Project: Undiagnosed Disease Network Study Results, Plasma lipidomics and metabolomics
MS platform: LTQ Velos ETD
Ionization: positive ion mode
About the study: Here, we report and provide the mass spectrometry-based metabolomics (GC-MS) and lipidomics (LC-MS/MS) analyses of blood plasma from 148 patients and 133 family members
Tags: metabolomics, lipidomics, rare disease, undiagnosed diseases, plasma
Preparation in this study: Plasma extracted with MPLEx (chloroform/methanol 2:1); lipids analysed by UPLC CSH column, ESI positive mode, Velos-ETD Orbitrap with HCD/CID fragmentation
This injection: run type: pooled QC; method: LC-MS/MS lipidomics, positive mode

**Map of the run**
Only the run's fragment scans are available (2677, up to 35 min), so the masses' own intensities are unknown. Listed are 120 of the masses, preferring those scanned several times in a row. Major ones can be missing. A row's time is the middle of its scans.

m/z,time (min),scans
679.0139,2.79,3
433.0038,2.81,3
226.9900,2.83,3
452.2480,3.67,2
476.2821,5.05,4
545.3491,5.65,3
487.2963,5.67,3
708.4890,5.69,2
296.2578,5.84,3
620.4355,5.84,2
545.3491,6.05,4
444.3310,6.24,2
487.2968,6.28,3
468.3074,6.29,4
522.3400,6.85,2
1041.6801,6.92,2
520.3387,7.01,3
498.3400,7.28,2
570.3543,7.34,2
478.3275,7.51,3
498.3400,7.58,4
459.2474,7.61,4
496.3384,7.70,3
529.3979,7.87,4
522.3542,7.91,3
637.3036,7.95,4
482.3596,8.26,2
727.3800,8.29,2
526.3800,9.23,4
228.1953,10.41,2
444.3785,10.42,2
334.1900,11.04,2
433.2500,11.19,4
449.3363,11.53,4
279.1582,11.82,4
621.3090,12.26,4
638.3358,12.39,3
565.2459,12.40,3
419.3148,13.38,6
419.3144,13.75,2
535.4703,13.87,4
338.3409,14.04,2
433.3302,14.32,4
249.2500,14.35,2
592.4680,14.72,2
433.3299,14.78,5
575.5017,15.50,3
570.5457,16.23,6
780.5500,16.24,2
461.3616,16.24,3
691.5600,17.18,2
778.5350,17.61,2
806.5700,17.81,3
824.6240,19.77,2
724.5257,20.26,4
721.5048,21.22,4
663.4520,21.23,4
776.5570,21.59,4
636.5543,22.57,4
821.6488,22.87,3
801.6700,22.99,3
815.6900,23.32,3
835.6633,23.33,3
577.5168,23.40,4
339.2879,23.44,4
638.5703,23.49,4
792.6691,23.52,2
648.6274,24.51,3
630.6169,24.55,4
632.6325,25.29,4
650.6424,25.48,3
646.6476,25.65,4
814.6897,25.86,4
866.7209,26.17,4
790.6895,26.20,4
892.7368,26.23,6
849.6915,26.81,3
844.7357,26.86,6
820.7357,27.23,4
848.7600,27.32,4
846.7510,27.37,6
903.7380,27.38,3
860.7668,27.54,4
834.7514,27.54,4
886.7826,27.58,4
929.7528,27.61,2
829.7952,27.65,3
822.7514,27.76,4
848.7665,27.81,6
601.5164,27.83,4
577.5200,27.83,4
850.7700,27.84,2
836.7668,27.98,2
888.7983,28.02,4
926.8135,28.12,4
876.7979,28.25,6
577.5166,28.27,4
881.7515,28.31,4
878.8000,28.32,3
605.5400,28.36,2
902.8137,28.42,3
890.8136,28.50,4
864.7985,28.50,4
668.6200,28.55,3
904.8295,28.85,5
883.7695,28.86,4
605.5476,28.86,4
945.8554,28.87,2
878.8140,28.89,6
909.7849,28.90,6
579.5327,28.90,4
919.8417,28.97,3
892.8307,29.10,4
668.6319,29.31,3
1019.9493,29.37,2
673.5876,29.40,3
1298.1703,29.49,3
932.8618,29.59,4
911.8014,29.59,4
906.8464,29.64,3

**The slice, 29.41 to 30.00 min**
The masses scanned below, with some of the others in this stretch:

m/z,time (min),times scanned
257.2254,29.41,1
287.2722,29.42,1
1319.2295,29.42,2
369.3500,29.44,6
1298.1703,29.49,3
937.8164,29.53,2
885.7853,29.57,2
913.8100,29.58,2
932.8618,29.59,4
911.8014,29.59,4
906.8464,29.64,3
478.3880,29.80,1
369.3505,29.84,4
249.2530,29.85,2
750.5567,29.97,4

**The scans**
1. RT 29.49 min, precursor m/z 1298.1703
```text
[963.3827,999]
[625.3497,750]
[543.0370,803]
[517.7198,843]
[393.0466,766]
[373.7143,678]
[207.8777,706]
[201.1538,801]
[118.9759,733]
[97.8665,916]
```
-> Ion formula C90H153O4+; adduct and structure open. Another ion of the same compound would help confirm this.

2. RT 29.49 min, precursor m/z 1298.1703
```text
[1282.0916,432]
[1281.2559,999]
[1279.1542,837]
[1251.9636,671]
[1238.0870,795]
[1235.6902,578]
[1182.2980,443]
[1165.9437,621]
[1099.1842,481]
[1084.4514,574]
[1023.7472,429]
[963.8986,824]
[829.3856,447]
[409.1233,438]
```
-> Tentative composition C90H153O4+. Another ion of the same compound would help confirm this.

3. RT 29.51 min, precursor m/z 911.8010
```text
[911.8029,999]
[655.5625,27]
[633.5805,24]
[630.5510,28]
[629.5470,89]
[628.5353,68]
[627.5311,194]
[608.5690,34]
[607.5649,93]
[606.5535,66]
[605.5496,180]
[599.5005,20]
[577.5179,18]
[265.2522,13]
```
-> Ion C57H108NaO6+, likely [M+Na]+ of C57H108O6; structure open. (p = 0.87). Likely class: Glycerolipids.
Peak assignments: 265.2522 C18H33O+; 599.5005 C37H68NaO4+; 627.5311 C39H72NaO4+; 655.5625 C41H76NaO4+; 911.8029 C57H108NaO6+ (precursor)

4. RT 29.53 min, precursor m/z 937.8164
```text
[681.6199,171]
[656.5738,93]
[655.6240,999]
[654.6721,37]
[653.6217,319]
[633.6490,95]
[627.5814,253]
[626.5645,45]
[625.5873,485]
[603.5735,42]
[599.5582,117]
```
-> Ion C59H110NaO6+, likely [M+Na]+ of C59H110O6; structure open. (p = 0.87). Likely class: Glycerolipids. A better scan would help confirm this.
Peak assignments: 599.5582 C37H75O5+; 655.6240 C41H83O5+; 681.6199 C46H81O3+

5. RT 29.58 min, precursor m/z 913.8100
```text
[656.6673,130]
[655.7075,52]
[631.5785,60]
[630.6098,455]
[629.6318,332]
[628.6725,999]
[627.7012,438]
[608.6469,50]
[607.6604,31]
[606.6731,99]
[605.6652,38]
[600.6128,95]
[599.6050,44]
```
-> Tentative composition C57H108NaO6+. The selected precursor is its M+2 isotope peak.

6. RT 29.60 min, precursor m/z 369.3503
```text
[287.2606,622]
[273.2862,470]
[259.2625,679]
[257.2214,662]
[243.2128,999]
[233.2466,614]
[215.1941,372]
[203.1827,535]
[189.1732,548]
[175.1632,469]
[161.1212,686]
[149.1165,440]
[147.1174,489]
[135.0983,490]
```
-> Tentative composition C27H45+. A better scan would help confirm this. Some main peaks are unassigned, so the spectrum may be mixed.

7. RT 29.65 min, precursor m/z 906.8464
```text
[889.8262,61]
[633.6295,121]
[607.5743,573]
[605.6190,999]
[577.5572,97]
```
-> Comes out with scan 3, and the two masses fit one molecule, C57H108O6, as [M+Na]+ there and [M+NH4]+ here. That would make the ion C57H112NO6+.
Peak assignments: 577.5572 C38H73O3+; 605.6190 C41H81O2+

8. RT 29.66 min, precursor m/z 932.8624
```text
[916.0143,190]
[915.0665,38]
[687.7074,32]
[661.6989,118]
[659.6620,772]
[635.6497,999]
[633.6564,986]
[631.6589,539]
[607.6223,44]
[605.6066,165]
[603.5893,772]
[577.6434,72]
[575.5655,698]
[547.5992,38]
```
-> Comes out with scan 4, and the two masses fit one molecule, C59H110O6, as [M+Na]+ there and [M+NH4]+ here. The ion is then C59H114NO6+.

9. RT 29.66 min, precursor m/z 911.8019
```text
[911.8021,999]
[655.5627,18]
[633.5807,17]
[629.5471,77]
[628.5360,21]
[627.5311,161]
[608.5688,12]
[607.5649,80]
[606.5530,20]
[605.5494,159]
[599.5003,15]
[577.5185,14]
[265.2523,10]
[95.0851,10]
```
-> Ion C57H108NaO6+, likely [M+Na]+ of C57H108O6; structure open. (p = 0.87). Likely class: Glycerolipids.
Peak assignments: 95.0851 C7H11+; 265.2523 C18H33O+; 599.5003 C37H68NaO4+; 627.5311 C39H72NaO4+; 655.5627 C41H76NaO4+; 911.8021 C57H108NaO6+ (precursor)

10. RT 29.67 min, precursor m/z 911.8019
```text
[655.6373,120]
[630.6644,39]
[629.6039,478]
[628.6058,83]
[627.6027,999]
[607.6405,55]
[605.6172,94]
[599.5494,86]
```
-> Ion C57H108NaO6+, likely [M+Na]+ of C57H108O6; structure open. (p = 0.81). Likely class: Glycerolipids. A better scan would help confirm this.
Peak assignments: 607.6405 C41H83O2+; 627.6027 C41H80NaO2+; 629.6039 C39H81O5+

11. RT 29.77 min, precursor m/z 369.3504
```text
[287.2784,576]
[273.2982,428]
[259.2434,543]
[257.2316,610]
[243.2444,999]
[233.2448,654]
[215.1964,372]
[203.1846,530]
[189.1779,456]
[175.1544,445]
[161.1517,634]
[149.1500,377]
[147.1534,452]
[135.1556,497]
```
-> Tentative composition C27H45+. A better scan would help confirm this. Some main peaks are unassigned, so the spectrum may be mixed.

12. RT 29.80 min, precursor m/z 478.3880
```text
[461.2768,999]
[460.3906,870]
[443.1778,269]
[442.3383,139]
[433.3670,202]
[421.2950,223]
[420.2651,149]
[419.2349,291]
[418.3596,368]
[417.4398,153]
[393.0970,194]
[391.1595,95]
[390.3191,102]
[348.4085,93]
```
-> Tentative composition C29H52NO4+. A better scan would help confirm this.

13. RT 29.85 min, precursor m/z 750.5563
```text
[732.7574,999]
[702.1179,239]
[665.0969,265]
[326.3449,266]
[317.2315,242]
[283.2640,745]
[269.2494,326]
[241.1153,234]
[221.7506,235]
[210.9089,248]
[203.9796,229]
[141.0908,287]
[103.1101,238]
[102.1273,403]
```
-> Fragments with one fitting formula: 141.0908 C8H13O2+, 102.1273 C6H16N+. No confident formula. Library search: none.

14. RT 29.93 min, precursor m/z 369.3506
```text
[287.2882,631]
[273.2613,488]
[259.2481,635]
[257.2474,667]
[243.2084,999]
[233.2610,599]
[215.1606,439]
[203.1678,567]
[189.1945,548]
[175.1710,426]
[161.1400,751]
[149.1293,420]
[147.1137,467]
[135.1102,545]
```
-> Ion formula C27H45+; adduct and structure open. A better scan would help confirm this. Some main peaks are unassigned, so the spectrum may be mixed.

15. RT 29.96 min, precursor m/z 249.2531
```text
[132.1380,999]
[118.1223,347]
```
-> Fragments with one fitting formula: 132.1380 C7H18NO+, 118.1223 C6H16NO+. No confident formula. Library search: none.

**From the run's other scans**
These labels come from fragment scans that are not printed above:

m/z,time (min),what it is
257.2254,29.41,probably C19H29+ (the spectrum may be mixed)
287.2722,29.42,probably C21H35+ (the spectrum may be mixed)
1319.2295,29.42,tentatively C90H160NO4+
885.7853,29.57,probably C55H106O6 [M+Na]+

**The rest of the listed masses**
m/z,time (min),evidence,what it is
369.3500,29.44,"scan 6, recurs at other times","tentatively C27H45+ (the spectrum may be mixed) (perhaps background, or a peak's tail)"
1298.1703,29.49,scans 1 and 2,probably C90H153O4+
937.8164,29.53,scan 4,probably C59H110O6 [M+Na]+
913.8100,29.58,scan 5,perhaps an isotope peak of C57H108NaO6+
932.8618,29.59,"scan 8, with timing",probably [M+NH4]+ of the molecule that gives 937.8164 (C59H110O6)
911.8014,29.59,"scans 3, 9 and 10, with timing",probably [M+Na]+ of the molecule that gives 906.8464 (C57H108O6)
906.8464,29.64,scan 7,probably C57H108O6 [M+NH4]+
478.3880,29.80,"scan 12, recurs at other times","tentatively C29H52NO4+ (perhaps background, or a peak's tail)"
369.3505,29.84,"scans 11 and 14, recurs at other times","tentatively C27H45+ (the spectrum may be mixed) (perhaps background, or a peak's tail)"
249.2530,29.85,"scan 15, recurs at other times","unlabelled (perhaps background, or a peak's tail)"
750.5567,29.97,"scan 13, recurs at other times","unlabelled (perhaps background, or a peak's tail)"

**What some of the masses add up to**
- At 29.53 min, 2 masses probably come from one molecule, C59H110O6: 937.8164 [M+Na]+ and 932.8618 [M+NH4]+.
- At 29.64 min, 2 masses probably come from one molecule, C57H108O6: 906.8464 [M+NH4]+ and 911.8014 [M+Na]+.